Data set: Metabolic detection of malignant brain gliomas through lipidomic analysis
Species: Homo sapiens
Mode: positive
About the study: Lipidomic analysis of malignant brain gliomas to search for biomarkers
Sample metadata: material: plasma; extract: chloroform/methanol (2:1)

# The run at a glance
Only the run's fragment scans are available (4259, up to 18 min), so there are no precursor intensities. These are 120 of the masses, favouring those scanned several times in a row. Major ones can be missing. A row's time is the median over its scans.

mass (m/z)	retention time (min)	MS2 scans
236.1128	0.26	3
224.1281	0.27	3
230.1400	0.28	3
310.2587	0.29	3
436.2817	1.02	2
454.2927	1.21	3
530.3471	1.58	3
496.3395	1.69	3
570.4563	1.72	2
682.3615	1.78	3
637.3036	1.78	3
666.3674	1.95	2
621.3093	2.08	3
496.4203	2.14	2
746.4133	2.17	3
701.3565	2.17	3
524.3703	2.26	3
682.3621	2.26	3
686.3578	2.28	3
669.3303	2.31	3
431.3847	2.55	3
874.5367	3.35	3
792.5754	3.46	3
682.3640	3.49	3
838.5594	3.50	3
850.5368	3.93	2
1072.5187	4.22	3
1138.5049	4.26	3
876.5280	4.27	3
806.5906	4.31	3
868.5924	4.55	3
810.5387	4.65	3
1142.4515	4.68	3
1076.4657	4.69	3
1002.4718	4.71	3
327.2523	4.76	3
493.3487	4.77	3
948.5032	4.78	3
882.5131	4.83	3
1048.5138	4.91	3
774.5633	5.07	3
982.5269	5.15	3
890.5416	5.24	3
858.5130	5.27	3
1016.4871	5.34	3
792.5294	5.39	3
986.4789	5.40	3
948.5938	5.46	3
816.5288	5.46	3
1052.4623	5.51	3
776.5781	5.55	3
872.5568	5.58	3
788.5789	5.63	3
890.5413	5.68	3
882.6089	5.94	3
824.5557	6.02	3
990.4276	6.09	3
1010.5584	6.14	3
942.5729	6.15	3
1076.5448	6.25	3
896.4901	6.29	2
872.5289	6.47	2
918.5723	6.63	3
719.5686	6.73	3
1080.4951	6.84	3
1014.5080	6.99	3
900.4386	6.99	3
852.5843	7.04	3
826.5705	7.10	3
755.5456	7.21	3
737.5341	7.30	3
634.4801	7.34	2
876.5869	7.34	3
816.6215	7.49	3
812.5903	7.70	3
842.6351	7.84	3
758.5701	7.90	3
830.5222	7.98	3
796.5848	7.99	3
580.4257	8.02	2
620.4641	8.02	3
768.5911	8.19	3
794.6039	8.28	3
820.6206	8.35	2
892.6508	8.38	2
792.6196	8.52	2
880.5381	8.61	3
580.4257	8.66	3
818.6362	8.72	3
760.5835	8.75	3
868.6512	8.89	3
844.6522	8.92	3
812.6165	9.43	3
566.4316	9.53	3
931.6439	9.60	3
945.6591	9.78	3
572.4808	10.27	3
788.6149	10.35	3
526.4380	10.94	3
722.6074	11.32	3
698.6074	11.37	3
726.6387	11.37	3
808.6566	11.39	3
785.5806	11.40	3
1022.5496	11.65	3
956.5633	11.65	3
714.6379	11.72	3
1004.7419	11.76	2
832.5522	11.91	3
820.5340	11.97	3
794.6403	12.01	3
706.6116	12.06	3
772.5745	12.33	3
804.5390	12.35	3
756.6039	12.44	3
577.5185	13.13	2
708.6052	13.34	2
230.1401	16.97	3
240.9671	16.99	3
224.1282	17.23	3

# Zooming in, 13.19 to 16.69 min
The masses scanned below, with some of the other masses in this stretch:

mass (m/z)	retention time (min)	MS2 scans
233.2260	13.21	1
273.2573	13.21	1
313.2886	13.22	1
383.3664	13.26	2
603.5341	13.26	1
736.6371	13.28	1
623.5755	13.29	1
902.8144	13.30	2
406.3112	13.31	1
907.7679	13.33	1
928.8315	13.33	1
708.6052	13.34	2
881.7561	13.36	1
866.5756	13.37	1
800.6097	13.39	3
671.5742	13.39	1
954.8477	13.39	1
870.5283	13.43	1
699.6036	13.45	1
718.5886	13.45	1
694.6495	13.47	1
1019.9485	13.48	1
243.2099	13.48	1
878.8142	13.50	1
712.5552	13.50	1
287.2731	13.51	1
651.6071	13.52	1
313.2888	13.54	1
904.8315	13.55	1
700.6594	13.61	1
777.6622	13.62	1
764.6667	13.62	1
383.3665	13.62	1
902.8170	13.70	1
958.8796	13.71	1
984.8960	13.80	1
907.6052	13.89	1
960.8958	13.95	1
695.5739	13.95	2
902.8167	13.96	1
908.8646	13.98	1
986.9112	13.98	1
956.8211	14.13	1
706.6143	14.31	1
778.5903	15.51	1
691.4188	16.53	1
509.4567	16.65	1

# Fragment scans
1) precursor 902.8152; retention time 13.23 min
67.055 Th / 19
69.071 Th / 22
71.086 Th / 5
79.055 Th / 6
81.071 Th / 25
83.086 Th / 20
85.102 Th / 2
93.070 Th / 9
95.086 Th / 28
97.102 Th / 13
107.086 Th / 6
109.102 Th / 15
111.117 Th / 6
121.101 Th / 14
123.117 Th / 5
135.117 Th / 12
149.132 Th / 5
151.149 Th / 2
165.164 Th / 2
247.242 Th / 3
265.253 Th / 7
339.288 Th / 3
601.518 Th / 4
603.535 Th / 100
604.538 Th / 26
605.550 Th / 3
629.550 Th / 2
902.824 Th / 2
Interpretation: triacylglycerol; TG 54:3; C57H104O6; [M+NH4]+.
Fragment ions:
- 67.055 C5H7+
- 69.071 C5H9+
- 71.086 C5H11+
- 79.055 C6H7+
- 81.071 C6H9+
- 83.086 C6H11+
- 93.070 C7H9+
- 95.086 C7H11+
- 97.102 C7H13+
- 107.086 C8H11+
- 109.102 C8H13+
- 111.117 C8H15+
- 121.101 C9H13+
- 123.117 C9H15+
- 135.117 C10H15+
- 149.132 C11H17+
- 265.253 C18H33O+
- 603.535 C39H71O4+
- 902.824 C57H108NO6+ (precursor)

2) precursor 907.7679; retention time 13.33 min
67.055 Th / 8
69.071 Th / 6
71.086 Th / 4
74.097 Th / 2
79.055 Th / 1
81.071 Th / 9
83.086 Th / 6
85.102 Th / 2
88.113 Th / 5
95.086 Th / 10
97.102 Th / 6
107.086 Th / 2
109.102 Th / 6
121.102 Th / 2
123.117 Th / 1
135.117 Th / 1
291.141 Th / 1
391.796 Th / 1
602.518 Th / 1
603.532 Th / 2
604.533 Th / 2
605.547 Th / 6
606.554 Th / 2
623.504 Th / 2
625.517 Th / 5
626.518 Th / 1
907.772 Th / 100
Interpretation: Appears at about the same time as scan 1, and the two masses fit one molecule, C57H104O6, as [M+NH4]+ there and [M+Na]+ here. So this ion is probably C57H104NaO6+.
Fragment ions:
- 67.055 C5H7+
- 69.071 C5H9+
- 71.086 C5H11+
- 79.055 C6H7+
- 81.071 C6H9+
- 83.086 C6H11+
- 85.102 C6H13+
- 95.086 C7H11+
- 97.102 C7H13+
- 107.086 C8H11+
- 109.102 C8H13+
- 121.102 C9H13+
- 123.117 C9H15+
- 135.117 C10H15+
- 605.547 C37H74NaO4+
- 623.504 C39H68NaO4+
- 907.772 C57H104NaO6+ (precursor)

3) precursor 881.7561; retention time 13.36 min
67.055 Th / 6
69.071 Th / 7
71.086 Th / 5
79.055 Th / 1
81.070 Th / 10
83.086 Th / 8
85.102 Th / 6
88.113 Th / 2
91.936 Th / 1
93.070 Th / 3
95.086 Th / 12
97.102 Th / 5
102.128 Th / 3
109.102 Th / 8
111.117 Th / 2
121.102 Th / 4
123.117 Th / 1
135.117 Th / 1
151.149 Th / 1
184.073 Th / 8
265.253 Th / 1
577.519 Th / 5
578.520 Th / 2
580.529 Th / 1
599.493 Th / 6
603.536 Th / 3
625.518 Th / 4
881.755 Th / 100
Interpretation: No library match. No confident formula. Low-mass fragments fit 151.149 C11H19+, 135.117 C10H15+, 123.117 C9H15+, 121.102 C9H13+, 111.117 C8H15+, 109.102 C8H13+, 102.128 C6H16N+, 97.102 C7H13+, 95.086 C7H11+, 93.070 C7H9+, 88.113 C5H14N+, 85.102 C6H13+, 83.086 C6H11+, 81.070 C6H9+, 79.055 C6H7+, 71.086 C5H11+, 69.071 C5H9+, 67.055 C5H7+.

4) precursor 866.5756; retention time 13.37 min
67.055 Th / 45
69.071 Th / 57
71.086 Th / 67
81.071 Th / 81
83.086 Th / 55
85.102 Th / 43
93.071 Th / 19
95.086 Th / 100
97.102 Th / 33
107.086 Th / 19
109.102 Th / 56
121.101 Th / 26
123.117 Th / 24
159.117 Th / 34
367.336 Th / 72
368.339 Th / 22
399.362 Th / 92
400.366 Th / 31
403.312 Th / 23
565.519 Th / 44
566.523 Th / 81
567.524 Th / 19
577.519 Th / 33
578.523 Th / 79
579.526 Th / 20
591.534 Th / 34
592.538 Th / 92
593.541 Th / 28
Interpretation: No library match. No confident formula. Low-mass fragments fit 123.117 C9H15+, 121.101 C9H13+, 109.102 C8H13+, 107.086 C8H11+, 97.102 C7H13+, 95.086 C7H11+, 93.071 C7H9+, 85.102 C6H13+, 83.086 C6H11+, 81.071 C6H9+, 71.086 C5H11+, 69.071 C5H9+, 67.055 C5H7+.

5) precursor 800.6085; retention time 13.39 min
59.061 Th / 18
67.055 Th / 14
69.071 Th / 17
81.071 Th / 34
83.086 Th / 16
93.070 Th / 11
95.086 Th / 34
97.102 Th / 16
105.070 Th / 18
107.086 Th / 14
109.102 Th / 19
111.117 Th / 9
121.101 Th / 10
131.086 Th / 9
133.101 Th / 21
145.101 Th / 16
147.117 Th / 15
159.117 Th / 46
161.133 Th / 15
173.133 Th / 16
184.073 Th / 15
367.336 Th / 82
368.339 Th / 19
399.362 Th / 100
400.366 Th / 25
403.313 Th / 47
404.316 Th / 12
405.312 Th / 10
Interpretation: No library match. No confident formula. Low-mass fragments fit 145.101 C11H13+, 133.101 C10H13+, 131.086 C10H11+, 121.101 C9H13+, 111.117 C8H15+, 109.102 C8H13+, 107.086 C8H11+, 105.070 C8H9+, 97.102 C7H13+, 95.086 C7H11+, 93.070 C7H9+, 83.086 C6H11+, 81.071 C6H9+, 69.071 C5H9+, 67.055 C5H7+, 59.061 C2H7N2+.

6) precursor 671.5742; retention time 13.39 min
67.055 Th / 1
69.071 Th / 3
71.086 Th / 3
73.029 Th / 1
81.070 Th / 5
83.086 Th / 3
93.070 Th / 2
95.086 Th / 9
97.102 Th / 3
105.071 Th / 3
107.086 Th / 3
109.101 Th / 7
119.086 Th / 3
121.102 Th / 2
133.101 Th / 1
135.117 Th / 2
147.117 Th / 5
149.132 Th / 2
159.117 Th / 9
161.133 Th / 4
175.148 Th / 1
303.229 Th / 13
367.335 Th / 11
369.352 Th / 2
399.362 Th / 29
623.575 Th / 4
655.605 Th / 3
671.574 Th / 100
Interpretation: Likely formula C45H76O2 ([M+Na]+, ion C45H76NaO2+). (p = 0.90).
Fragment ions:
- 67.055 C5H7+
- 69.071 C5H9+
- 71.086 C5H11+
- 73.029 C3H5O2+
- 81.070 C6H9+
- 83.086 C6H11+
- 93.070 C7H9+
- 95.086 C7H11+
- 97.102 C7H13+
- 105.071 C8H9+
- 107.086 C8H11+
- 109.101 C8H13+
- 119.086 C9H11+
- 121.102 C9H13+
- 133.101 C10H13+
- 135.117 C10H15+
- 147.117 C11H15+
- 149.132 C11H17+
- 159.117 C12H15+
- 161.133 C12H17+
- 175.148 C13H19+
- 303.229 C18H32NaO2+
- 671.574 C45H76NaO2+ (precursor)

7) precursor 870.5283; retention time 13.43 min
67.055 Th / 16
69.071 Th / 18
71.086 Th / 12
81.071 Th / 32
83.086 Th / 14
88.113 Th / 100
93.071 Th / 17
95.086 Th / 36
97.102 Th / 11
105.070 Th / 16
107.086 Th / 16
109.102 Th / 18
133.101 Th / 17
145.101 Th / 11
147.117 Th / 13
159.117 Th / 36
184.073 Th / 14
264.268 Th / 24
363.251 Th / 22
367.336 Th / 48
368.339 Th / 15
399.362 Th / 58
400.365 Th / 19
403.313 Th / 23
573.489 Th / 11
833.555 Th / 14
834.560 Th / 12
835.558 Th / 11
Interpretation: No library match. No confident formula. Low-mass fragments fit 133.101 C10H13+, 109.102 C8H13+, 107.086 C8H11+, 105.070 C8H9+, 97.102 C7H13+, 95.086 C7H11+, 93.071 C7H9+, 88.113 C5H14N+, 83.086 C6H11+, 81.071 C6H9+, 71.086 C5H11+, 69.071 C5H9+, 67.055 C5H7+.

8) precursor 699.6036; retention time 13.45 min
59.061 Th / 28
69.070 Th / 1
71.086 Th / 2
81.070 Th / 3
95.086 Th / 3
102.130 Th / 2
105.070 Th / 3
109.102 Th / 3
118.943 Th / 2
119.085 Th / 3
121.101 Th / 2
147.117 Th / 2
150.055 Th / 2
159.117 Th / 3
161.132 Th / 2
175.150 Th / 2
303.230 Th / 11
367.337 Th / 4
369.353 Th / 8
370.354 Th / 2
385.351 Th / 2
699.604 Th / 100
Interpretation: Ion formula C47H80NaO2+; adduct and structure open. (p = 0.92). Likely class: Steroids and steroid derivatives.
Fragment ions:
- 69.070 C5H9+
- 71.086 C5H11+
- 81.070 C6H9+
- 95.086 C7H11+
- 105.070 C8H9+
- 109.102 C8H13+
- 119.085 C9H11+
- 121.101 C9H13+
- 147.117 C11H15+
- 159.117 C12H15+
- 161.132 C12H17+
- 175.150 C13H19+
- 303.230 C18H32NaO2+
- 385.351 C27H45O+
- 699.604 C47H80NaO2+ (precursor)

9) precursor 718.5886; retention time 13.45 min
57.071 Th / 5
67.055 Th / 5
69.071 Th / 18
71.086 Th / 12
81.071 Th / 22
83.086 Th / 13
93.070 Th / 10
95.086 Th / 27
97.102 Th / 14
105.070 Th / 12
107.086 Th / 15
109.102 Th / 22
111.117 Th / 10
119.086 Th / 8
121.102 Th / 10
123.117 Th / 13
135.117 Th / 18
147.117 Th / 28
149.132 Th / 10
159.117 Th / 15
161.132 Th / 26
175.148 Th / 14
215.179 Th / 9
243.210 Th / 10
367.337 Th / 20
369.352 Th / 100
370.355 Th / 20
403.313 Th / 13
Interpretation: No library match. No confident formula. Low-mass fragments fit 159.117 C12H15+, 147.117 C11H15+, 135.117 C10H15+, 123.117 C9H15+, 121.102 C9H13+, 119.086 C9H11+, 111.117 C8H15+, 109.102 C8H13+, 107.086 C8H11+, 105.070 C8H9+, 97.102 C7H13+, 95.086 C7H11+, 93.070 C7H9+, 83.086 C6H11+, 81.071 C6H9+, 71.086 C5H11+, 69.071 C5H9+, 57.071 C4H9+.

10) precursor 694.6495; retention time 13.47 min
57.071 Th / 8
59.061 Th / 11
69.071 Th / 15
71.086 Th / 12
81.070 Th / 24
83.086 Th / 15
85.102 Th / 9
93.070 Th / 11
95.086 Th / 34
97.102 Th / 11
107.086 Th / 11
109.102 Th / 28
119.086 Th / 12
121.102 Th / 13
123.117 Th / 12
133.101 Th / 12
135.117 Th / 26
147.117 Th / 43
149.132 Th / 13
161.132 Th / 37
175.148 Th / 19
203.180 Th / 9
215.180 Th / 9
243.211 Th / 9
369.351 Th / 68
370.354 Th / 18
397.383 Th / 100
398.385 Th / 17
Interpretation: Level 3: CE 20:2 | C47H80O2 | [M+NH4]+.
Fragment ions:
- 57.071 C4H9+
- 69.071 C5H9+
- 71.086 C5H11+
- 81.070 C6H9+
- 83.086 C6H11+
- 85.102 C6H13+
- 93.070 C7H9+
- 95.086 C7H11+
- 97.102 C7H13+
- 107.086 C8H11+
- 109.102 C8H13+
- 119.086 C9H11+
- 121.102 C9H13+
- 123.117 C9H15+
- 133.101 C10H13+
- 135.117 C10H15+
- 147.117 C11H15+
- 149.132 C11H17+
- 161.132 C12H17+
- 175.148 C13H19+
- 203.180 C15H23+
- 215.180 C16H23+
- 243.211 C18H27+
- 369.351 C27H45+
- 397.383 C29H49+

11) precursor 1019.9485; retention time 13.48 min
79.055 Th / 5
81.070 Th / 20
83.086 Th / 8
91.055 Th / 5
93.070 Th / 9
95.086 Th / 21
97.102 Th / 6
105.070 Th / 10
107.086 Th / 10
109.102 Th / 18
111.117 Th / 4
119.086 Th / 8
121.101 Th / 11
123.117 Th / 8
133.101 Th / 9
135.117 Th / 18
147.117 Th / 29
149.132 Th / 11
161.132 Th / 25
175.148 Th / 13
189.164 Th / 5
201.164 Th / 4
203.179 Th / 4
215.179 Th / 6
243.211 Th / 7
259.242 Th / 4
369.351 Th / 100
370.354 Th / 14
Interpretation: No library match. No confident formula. Low-mass fragments fit 135.117 C10H15+, 133.101 C10H13+, 123.117 C9H15+, 121.101 C9H13+, 119.086 C9H11+, 109.102 C8H13+, 107.086 C8H11+, 105.070 C8H9+, 97.102 C7H13+, 95.086 C7H11+, 93.070 C7H9+, 83.086 C6H11+, 81.070 C6H9+.

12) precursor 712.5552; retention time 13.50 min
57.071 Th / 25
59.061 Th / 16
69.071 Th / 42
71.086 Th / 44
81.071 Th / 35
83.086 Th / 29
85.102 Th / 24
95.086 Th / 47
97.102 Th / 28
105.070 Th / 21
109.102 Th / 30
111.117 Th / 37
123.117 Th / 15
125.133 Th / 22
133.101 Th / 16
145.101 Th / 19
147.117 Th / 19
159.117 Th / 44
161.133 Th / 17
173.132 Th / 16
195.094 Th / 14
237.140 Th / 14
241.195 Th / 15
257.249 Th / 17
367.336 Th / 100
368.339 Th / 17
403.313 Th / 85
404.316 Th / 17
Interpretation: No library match. Candidate ion formulas, none certain: C44H74NO6+, score 0.14. Low-mass fragments fit 147.117 C11H15+, 133.101 C10H13+, 125.133 C9H17+, 123.117 C9H15+, 111.117 C8H15+, 109.102 C8H13+, 105.070 C8H9+, 97.102 C7H13+, 95.086 C7H11+, 85.102 C6H13+, 83.086 C6H11+, 81.071 C6H9+, 71.086 C5H11+, 69.071 C5H9+, 59.061 C2H7N2+, 57.071 C4H9+.

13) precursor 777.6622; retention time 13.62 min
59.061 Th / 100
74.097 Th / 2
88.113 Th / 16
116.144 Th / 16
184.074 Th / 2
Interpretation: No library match. No confident formula. Low-mass fragments fit 116.144 C7H18N+, 88.113 C5H14N+, 59.061 C2H7N2+.

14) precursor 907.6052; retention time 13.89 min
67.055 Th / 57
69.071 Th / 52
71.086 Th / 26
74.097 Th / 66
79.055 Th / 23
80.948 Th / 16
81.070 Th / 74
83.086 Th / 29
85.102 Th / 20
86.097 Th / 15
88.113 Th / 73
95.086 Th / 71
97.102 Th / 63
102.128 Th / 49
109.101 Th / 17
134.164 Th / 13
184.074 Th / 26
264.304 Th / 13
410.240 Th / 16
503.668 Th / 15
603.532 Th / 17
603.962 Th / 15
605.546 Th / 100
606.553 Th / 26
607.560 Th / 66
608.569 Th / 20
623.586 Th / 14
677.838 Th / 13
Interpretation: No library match. No confident formula. Low-mass fragments fit 109.101 C8H13+, 102.128 C6H16N+, 97.102 C7H13+, 95.086 C7H11+, 88.113 C5H14N+, 86.097 C5H12N+, 85.102 C6H13+, 83.086 C6H11+, 81.070 C6H9+, 79.055 C6H7+, 74.097 C4H12N+, 71.086 C5H11+, 69.071 C5H9+, 67.055 C5H7+.

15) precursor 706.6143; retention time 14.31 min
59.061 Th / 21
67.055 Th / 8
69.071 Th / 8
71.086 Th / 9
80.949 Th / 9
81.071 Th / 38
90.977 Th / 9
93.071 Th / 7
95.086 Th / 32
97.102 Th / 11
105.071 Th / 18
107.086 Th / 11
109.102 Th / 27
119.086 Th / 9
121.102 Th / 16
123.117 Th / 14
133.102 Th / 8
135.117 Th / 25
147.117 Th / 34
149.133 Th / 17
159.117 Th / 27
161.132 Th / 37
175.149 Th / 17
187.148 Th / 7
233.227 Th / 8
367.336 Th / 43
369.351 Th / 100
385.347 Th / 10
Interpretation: Probably CE 20:4;O, C47H76O3, as [M+NH4]+. (p = 0.79).
Fragment ions:
- 67.055 C5H7+
- 69.071 C5H9+
- 71.086 C5H11+
- 81.071 C6H9+
- 93.071 C7H9+
- 95.086 C7H11+
- 97.102 C7H13+
- 105.071 C8H9+
- 107.086 C8H11+
- 109.102 C8H13+
- 119.086 C9H11+
- 121.102 C9H13+
- 123.117 C9H15+
- 133.102 C10H13+
- 135.117 C10H15+
- 147.117 C11H15+
- 149.133 C11H17+
- 159.117 C12H15+
- 161.132 C12H17+
- 175.149 C13H19+
- 187.148 C14H19+
- 233.227 C17H29+
- 367.336 C27H43+
- 369.351 C27H45+
- 385.347 C27H45O+

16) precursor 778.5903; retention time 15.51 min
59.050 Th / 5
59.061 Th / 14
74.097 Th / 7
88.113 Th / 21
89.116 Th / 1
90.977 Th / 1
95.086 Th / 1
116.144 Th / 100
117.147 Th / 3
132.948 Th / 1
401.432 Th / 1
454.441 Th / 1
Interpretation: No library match. No confident formula. Low-mass fragments fit 116.144 C7H18N+, 88.113 C5H14N+, 74.097 C4H12N+, 59.061 C2H7N2+, 59.050 C3H7O+.

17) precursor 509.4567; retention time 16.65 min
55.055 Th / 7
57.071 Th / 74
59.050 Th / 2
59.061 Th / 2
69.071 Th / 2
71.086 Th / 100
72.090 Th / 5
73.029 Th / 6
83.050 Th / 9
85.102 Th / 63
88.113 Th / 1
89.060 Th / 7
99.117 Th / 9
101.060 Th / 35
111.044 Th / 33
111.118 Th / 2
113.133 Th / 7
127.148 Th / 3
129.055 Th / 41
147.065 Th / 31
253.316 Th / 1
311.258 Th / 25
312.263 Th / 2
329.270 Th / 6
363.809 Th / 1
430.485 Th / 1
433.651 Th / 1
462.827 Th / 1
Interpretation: Best ion formula, uncertain: C32H61O4+. (p = 0.80).
Fragment ions:
- 55.055 C4H7+
- 57.071 C4H9+
- 71.086 C5H11+
- 73.029 C3H5O2+
- 83.050 C5H7O+
- 85.102 C6H13+
- 99.117 C7H15+
- 101.060 C5H9O2+
- 111.044 C6H7O2+
- 113.133 C8H17+
- 129.055 C6H9O3+
- 147.065 C6H11O4+
- 311.258 C19H35O3+
- 329.270 C19H37O4+

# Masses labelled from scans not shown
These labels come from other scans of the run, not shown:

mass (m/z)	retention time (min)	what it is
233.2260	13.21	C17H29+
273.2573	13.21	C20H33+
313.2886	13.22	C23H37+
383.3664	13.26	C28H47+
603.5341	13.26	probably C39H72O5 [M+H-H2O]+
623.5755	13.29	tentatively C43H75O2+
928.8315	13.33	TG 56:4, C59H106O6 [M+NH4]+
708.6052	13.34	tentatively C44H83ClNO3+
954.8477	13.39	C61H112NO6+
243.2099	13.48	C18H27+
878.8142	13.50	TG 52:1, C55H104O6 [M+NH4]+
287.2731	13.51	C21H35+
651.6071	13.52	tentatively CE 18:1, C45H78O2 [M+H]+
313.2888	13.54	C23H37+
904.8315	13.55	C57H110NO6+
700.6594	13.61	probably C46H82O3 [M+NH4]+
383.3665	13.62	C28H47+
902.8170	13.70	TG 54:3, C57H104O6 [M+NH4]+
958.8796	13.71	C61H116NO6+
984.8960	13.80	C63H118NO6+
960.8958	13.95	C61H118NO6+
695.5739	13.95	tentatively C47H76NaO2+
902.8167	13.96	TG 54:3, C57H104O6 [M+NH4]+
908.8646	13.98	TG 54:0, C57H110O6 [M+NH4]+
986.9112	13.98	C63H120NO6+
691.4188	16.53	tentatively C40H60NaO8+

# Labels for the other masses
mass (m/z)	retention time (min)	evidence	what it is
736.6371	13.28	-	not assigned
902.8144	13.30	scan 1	TG 54:3, C57H104O6 [M+NH4]+
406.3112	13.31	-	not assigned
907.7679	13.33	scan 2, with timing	probably [M+Na]+ of the molecule that gives 902.8144 (TG 54:3)
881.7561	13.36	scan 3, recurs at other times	not assigned (perhaps background, or a peak's tail)
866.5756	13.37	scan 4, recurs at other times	not assigned (perhaps background, or a peak's tail)
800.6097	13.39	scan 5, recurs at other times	not assigned (perhaps background, or a peak's tail)
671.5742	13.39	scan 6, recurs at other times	probably C45H76O2 [M+Na]+ (perhaps background, or a peak's tail)
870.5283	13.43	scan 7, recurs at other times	not assigned (perhaps background, or a peak's tail)
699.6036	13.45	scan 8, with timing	probably [M+Na]+ of the molecule that gives 694.6495 (CE 20:2)
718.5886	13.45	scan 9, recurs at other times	not assigned (perhaps background, or a peak's tail)
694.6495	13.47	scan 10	CE 20:2, C47H80O2 [M+NH4]+
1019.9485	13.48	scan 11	not assigned
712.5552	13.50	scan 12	not assigned
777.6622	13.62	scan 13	not assigned
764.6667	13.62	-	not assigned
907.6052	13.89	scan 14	not assigned
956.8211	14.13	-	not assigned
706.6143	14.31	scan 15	likely CE 20:4;O, C47H76O3 [M+NH4]+
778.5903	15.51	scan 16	not assigned
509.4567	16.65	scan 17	tentatively C32H61O4+

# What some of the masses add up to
- At 13.30 min, 2 masses probably come from one molecule, TG 54:3 (C57H104O6): 902.8144 [M+NH4]+ and 907.7679 [M+Na]+.
- At 13.47 min, 2 masses probably come from one molecule, CE 20:2 (C47H80O2): 694.6495 [M+NH4]+ and 699.6036 [M+Na]+.